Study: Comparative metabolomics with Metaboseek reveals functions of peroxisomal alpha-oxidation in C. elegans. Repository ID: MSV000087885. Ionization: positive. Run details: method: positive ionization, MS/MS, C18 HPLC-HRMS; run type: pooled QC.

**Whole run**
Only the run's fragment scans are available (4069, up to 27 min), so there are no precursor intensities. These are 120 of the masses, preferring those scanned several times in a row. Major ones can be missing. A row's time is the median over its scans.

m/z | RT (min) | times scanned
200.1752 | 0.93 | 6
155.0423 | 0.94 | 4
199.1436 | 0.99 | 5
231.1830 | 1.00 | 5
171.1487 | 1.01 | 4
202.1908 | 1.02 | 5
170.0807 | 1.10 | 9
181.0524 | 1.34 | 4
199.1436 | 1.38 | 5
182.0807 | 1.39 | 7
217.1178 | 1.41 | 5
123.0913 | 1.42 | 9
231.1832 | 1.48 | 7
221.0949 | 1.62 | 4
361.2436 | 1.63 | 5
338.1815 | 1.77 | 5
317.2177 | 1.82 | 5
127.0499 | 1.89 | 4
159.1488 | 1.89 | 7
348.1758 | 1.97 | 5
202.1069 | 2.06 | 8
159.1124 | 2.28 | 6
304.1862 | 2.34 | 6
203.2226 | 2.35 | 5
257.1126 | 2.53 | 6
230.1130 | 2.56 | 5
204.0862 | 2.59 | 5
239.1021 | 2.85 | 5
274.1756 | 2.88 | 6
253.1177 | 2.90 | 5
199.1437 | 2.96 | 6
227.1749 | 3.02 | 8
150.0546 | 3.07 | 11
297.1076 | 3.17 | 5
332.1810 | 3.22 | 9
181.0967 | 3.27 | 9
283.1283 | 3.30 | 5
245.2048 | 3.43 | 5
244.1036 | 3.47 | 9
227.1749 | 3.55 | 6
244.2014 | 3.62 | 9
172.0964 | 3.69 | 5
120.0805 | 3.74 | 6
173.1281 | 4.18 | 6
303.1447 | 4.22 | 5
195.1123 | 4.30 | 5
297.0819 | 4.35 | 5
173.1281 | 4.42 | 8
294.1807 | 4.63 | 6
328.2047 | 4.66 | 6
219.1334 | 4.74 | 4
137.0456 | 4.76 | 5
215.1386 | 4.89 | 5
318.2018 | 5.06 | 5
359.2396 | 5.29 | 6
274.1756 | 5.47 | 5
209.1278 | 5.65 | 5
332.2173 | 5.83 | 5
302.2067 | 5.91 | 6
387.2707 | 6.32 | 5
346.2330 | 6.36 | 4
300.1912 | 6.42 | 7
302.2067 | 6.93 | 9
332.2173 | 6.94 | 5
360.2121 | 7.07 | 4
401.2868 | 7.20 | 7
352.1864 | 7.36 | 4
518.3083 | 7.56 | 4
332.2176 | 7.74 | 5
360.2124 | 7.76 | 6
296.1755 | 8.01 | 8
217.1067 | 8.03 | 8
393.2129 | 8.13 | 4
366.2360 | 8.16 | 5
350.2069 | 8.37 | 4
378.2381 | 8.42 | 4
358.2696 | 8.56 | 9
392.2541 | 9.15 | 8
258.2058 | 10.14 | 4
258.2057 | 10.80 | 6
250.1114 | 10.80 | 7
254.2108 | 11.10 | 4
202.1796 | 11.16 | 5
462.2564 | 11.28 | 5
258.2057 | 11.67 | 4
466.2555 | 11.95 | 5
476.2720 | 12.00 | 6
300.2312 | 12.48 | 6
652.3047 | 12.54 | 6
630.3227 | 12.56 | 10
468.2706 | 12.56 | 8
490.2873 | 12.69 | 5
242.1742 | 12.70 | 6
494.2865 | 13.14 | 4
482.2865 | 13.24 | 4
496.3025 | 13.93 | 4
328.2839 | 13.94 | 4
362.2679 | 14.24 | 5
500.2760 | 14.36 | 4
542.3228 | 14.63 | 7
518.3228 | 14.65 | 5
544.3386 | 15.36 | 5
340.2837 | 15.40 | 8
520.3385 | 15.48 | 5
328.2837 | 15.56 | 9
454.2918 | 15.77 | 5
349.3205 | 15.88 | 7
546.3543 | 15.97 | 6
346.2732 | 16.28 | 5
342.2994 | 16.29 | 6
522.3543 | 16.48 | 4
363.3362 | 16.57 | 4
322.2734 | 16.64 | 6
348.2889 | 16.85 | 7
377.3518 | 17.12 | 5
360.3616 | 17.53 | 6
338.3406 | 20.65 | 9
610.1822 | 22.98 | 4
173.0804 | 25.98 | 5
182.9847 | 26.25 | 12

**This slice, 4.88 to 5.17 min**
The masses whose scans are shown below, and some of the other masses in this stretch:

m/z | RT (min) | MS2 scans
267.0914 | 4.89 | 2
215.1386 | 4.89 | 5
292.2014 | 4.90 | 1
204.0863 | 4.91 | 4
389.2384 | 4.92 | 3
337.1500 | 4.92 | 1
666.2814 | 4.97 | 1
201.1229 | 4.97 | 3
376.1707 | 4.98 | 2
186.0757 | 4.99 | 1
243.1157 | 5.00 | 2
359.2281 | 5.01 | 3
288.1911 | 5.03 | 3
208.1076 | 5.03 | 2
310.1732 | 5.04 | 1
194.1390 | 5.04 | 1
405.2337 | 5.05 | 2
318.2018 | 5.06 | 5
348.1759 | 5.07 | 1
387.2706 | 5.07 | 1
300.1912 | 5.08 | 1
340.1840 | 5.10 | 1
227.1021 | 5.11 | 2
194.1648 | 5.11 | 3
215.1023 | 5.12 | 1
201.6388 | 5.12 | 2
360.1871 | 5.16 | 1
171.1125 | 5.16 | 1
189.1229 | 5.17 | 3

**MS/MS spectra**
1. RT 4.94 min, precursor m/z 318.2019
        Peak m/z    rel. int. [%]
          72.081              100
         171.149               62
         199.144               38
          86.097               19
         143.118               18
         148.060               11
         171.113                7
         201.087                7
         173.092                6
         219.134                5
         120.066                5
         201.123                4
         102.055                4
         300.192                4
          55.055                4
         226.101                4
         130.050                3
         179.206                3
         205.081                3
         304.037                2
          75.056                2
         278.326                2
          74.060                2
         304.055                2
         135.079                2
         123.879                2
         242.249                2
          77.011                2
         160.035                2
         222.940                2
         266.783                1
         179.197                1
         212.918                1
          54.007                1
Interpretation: Peaks explained: 199.144 C10H19N2O2+, 171.149 C9H19N2O+, 148.060 C5H10NO4+, 143.118 C7H15N2O+, 86.097 C5H12N+, 72.081 C4H10N+. C14H28N3O5+; most likely C14H27N3O5 as [M+H]+. No structure assigned. Confidence 0.97.

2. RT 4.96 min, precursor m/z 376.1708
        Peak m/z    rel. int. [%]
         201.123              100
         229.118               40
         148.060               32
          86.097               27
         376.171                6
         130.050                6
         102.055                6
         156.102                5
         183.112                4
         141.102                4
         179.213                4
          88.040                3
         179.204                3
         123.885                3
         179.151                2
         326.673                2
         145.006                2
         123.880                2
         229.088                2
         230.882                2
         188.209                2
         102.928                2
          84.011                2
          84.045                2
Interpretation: Peaks explained: 229.118 C10H17N2O4+, 201.123 C9H17N2O3+, 148.060 C5H10NO4+, 86.097 C5H12N+. C15H26N3O8+; most likely C15H25N3O8 as [M+H]+. No structure assigned. Confidence 0.96.
Candidates for C15H25N3O8 [M+H]+, with the chance of each: Asp-Ile-Glu, CCC(C)C(NC(=O)C(N)CC(=O)O)C(=O)NC(CCC(=O)O)C(=O)O (0.11); Asp-Leu-Glu, CC(C)CC(NC(=O)C(N)CC(=O)O)C(=O)NC(CCC(=O)O)C(=O)O (0.09); CC(C)CC(NC(=O)CC(N)C(=O)O)C(=O)NC(CCC(=O)O)C(=O)O (in silico) (0.04); none of these (0.76)

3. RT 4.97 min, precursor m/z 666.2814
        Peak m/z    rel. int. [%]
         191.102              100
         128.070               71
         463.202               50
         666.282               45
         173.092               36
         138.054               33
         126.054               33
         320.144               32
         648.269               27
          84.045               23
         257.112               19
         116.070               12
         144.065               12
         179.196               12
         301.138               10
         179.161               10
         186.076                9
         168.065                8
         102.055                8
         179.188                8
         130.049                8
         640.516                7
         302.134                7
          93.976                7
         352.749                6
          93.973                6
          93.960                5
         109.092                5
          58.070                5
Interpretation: Fragment formulas: 191.102 C7H15N2O4+, 173.092 C7H13N2O3+, 128.070 C6H10NO2+. [M+H]+ of C26H43N5O15; a weak lead is CC(=O)NC1C(O)OC(CO)C(O)C1OC(C)C(=O)NC(C)C(=O)NC(CCC(=O)NC(CCCC(N)C(=O)O)C(=O)O)C(=O)O or something close to it. Confidence 0.52.

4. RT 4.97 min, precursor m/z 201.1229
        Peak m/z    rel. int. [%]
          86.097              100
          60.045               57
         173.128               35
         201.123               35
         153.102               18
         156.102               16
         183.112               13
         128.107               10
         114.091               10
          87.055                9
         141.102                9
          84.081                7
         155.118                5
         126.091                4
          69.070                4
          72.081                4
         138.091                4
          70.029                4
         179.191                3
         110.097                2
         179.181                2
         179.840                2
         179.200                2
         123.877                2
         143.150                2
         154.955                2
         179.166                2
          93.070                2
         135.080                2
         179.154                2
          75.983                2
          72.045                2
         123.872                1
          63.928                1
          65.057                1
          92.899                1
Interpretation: Peaks explained: 173.128 C8H17N2O2+, 153.102 C8H13N2O+, 86.097 C5H12N+, 60.045 C2H6NO+. Composition C9H17N2O3+; not identified further. Confidence 1.00.

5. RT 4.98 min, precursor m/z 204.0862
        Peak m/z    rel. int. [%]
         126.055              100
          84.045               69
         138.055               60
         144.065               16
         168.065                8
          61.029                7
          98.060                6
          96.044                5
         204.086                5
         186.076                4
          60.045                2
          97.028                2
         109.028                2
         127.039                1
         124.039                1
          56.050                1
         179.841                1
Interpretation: Fragments: 168.065 C8H10NO3+, 144.065 C6H10NO3+, 138.055 C7H8NO2+, 126.055 C6H8NO2+, 84.045 C4H6NO+, 61.029 C2H5O2+. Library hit: N-acetylglucosamine; C8H15NO6; [M+H-H2O]+; C1(O)C(O)C(CO)OC(O)C1NC(C)=O.

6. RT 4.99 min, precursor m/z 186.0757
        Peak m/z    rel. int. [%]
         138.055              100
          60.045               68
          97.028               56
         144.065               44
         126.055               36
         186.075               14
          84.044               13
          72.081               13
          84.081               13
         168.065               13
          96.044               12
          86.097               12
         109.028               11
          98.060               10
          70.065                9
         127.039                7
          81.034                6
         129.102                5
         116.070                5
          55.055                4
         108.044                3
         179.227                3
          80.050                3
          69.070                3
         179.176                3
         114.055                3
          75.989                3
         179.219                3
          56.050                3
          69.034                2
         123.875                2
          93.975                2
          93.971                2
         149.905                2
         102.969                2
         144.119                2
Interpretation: Comes out with scan 5, and the two masses fit one molecule, C8H15NO6, as [M+H-H2O]+ there and [M+H-2H2O]+ here. That would make the ion C8H12NO4+.
Candidates, with the chance of each: N-acetylglucosamine, CC(=O)NC1C(O)OC(CO)C(O)C1O as [M+H-2H2O]+ (0.23); N-Acetyl-D-Mannosamine, CC(=O)NC(C=O)C(O)C(O)C(O)CO as [M+H-2H2O]+ (0.18); CC(=O)NC1C2OCC(O2)C(O)C1O as [M+H-H2O]+ (0.06); 2-Acetamidoglucal, CC(=O)NC1=COC(CO)C(O)C1O as [M+H-H2O]+ (0.03); none of these (0.50)

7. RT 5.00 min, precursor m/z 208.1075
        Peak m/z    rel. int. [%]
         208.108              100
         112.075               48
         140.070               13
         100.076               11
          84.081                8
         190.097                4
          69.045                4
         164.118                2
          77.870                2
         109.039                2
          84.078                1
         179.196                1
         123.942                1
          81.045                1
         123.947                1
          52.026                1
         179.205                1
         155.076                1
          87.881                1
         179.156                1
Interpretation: Fragments: 140.070 C7H10NO2+, 112.075 C6H10NO+. Composition C10H14N3O2+; not identified further. Confidence 0.99.

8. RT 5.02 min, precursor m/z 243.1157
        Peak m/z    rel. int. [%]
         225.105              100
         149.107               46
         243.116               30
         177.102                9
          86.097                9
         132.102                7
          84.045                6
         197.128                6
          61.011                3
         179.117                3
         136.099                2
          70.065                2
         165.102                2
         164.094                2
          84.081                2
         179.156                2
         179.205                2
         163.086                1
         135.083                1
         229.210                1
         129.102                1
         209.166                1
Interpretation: Fragments: 225.105 C11H17N2OS+, 177.102 C10H13N2O+, 149.107 C9H13N2+, 86.097 C5H12N+. C11H19N2O2S+; most likely C11H18N2O2S as [M+H]+. No structure assigned. Confidence 0.95.

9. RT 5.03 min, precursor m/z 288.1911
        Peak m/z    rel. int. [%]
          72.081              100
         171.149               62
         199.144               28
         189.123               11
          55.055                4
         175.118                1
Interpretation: Assigned product ions: 199.144 C10H19N2O2+, 189.123 C8H17N2O3+, 171.149 C9H19N2O+, 72.081 C4H10N+. C13H26N3O4+; most likely C13H25N3O4 as [M+H]+. No structure assigned. Confidence 0.99. Class: Polypeptides.
Candidates for C13H25N3O4 [M+H]+, with the chance of each: Val-Val-Ala, CC(NC(=O)C(NC(=O)C(N)C(C)C)C(C)C)C(=O)O (0.27); Val-Ala-Val, CC(NC(=O)C(N)C(C)C)C(=O)NC(C(=O)O)C(C)C (0.07); none of these (0.66)

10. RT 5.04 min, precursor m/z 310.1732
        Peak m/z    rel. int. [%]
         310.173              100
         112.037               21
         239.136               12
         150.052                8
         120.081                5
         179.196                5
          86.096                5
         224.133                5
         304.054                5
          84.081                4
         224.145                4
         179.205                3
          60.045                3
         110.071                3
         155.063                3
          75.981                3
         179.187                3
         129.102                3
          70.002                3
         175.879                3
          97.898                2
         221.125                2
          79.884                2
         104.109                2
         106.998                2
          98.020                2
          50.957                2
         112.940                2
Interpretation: Elutes with scan 9, and the two masses fit one molecule, C13H25N3O4, as [M+H]+ there and [M+Na]+ here. So this ion is probably C13H25N3NaO4+.

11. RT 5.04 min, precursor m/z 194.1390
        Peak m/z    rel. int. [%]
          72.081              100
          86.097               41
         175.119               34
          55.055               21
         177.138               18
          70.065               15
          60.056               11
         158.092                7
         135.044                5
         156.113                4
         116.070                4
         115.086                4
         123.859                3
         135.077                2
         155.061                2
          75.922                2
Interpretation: By mass alone: 86.097 C5H12N+, 72.081 C4H10N+. Often a marker: 86.097 (leucine or isoleucine immonium); isomers are possible.

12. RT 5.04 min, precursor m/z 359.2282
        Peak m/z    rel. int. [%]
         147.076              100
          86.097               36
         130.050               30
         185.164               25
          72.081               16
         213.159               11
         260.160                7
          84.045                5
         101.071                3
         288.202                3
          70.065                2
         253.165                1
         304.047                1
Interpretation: Assigned ions: 185.164 C10H21N2O+, 147.076 C5H11N2O3+, 130.050 C5H8NO3+, 86.097 C5H12N+. C16H31N4O5+; most likely C16H30N4O5 as [M+H]+. No structure assigned. Confidence 1.00.
Candidates for C16H30N4O5 [M+H]+, with the chance of each: Val-Leu-Gln, CC(C)CC(NC(=O)C(N)C(C)C)C(=O)NC(CCC(N)=O)C(=O)O (0.21); Val-Ile-Gln, CCC(C)C(NC(=O)C(N)C(C)C)C(=O)NC(CCC(N)=O)C(=O)O (0.12); none of these (0.67)

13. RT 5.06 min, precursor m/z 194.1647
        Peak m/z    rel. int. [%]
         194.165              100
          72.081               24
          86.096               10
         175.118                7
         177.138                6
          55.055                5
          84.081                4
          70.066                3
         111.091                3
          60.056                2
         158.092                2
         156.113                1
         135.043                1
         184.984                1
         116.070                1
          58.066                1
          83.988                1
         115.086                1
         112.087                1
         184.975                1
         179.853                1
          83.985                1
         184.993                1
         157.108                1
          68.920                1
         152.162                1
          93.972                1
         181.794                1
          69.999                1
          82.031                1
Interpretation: Assigned ions: 177.138 C11H17N2+, 86.096 C5H12N+, 72.081 C4H10N+. Composition C11H20N3+; not identified further. Confidence 1.00.

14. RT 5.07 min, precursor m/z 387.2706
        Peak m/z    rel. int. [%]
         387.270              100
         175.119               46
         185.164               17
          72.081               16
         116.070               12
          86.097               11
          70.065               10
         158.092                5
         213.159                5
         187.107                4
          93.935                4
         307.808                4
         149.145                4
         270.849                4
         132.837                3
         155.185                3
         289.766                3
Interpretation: Assigned product ions: 185.164 C10H21N2O+, 175.119 C6H15N4O2+, 72.081 C4H10N+. [M+H]+ of C17H34N6O4; a weak lead is VIR, CCC(C)C(NC(=O)C(N)C(C)C)C(=O)NC(CCCN=C(N)N)C(=O)O or something close to it. Confidence 0.52.
Candidates for C17H34N6O4 [M+H]+, with the chance of each: VIR, CCC(C)C(NC(=O)C(N)C(C)C)C(=O)NC(CCCN=C(N)N)C(=O)O (0.18); valylleucylarginine, CC(C)CC(NC(=O)C(N)C(C)C)C(=O)NC(CCCN=C(N)N)C(=O)O (0.10); none of these (0.72)

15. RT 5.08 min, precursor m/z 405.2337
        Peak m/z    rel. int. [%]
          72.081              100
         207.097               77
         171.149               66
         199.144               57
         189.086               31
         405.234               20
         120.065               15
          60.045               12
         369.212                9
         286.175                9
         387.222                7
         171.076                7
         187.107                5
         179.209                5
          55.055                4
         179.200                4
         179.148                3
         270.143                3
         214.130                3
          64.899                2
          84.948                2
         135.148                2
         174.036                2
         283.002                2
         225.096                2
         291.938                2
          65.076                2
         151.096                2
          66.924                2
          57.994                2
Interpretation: Peaks explained: 207.097 C7H15N2O5+, 199.144 C10H19N2O2+, 189.086 C7H13N2O4+, 171.149 C9H19N2O+, 120.065 C4H10NO3+, 72.081 C4H10N+. C17H33N4O7+; most likely C17H32N4O7 as [M+H]+. No structure assigned. Confidence 1.00.

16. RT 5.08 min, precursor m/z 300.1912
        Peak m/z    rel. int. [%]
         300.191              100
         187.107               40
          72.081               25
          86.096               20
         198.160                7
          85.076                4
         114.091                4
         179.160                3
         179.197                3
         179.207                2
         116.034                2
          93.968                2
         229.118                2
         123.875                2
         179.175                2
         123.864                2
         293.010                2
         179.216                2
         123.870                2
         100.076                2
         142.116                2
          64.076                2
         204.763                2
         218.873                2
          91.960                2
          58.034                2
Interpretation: Comes out with scan 1, and the two masses fit one molecule, C14H27N3O5, as [M+H]+ there and [M+H-H2O]+ here. So this ion is probably C14H26N3O4+.

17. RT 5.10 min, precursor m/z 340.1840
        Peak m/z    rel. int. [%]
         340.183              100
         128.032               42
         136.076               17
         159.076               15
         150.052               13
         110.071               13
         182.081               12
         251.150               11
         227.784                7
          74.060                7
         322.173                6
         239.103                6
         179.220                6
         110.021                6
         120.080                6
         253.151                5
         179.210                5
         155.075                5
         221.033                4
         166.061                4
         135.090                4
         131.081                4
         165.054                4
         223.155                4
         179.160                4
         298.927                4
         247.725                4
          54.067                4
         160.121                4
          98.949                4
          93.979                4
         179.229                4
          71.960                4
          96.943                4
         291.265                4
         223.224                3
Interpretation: Elutes with scan 1, and the two masses fit one molecule, C14H27N3O5, as [M+H]+ there and [M+Na]+ here. So this ion is probably C14H27N3NaO5+.

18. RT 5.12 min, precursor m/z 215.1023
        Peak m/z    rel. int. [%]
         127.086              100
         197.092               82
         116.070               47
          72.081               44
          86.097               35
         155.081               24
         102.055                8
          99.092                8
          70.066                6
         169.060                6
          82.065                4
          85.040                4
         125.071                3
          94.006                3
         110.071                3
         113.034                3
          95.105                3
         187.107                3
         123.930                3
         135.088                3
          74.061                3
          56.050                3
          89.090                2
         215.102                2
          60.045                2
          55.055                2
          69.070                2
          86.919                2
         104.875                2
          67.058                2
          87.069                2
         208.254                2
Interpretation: Assigned product ions: 197.092 C9H13N2O3+, 127.086 C6H11N2O+. C9H15N2O4+; most likely C9H14N2O4 as [M+H]+. No structure assigned. Confidence 0.97.
Candidates for C9H14N2O4 [M+H]+, with the chance of each: Cairomycin A, CC(C)C1NC(=O)C(CC(=O)O)NC1=O (0.10); none of these (0.90)

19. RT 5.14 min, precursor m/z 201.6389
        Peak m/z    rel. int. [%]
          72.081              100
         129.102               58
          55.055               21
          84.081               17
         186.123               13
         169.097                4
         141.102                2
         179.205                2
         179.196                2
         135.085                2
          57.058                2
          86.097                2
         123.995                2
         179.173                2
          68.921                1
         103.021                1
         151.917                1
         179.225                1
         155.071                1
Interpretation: Unassigned.

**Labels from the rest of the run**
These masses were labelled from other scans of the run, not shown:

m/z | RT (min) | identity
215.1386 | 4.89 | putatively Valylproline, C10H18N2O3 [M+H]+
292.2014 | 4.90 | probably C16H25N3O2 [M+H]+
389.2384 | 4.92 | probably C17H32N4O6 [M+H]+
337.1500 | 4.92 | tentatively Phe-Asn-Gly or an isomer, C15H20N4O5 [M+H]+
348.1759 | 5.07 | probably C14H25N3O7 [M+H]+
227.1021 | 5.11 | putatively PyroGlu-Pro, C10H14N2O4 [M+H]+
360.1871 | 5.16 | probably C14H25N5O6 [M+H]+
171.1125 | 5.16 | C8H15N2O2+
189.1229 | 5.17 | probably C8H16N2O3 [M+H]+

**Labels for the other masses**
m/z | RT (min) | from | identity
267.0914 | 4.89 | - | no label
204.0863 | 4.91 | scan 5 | putatively N-acetylglucosamine, C8H15NO6 [M+H-H2O]+
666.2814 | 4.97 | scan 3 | tentatively CC(=O)NC1C(O)OC(CO)C(O)C1OC(C)C(=O)NC(C)C(=O)NC(CCC(=O)NC(CCCC(N)C(=O)O)C(=O)O)C(=O)O or an isomer, C26H43N5O15 [M+H]+
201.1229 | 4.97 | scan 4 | C9H17N2O3+
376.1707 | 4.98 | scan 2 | probably C15H25N3O8 [M+H]+
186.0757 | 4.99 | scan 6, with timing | probably [M+H-2H2O]+ of the molecule that gives 204.0863 (putatively N-acetylglucosamine)
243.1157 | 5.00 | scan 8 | probably C11H18N2O2S [M+H]+
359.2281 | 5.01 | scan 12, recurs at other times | probably C16H30N4O5 [M+H]+ (perhaps background, or a peak's tail)
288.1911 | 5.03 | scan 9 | probably C13H25N3O4 [M+H]+
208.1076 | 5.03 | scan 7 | C10H14N3O2+
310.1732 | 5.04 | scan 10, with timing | probably [M+Na]+ of the molecule that gives 288.1911 (C13H25N3O4)
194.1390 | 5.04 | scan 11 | no label
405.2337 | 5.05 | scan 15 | probably C17H32N4O7 [M+H]+
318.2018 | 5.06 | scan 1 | probably C14H27N3O5 [M+H]+
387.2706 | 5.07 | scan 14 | tentatively VIR or an isomer, C17H34N6O4 [M+H]+
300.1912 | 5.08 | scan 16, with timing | probably [M+H-H2O]+ of the molecule that gives 318.2018 (C14H27N3O5)
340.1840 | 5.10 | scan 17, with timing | probably [M+Na]+ of the molecule that gives 318.2018 (C14H27N3O5)
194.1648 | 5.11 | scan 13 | C11H20N3+
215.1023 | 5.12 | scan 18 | probably C9H14N2O4 [M+H]+
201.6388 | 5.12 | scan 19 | no label

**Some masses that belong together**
- At 4.91 min, 2 masses probably come from one molecule, putatively N-acetylglucosamine (C8H15NO6): 204.0863 [M+H-H2O]+ and 186.0757 [M+H-2H2O]+.
- At 5.03 min, 2 masses probably come from one molecule, C13H25N3O4: 288.1911 [M+H]+ and 310.1732 [M+Na]+.
- At 5.06 min, 3 masses probably come from one molecule, C14H27N3O5: 318.2018 [M+H]+, 340.1840 [M+Na]+ and 300.1912 [M+H-H2O]+.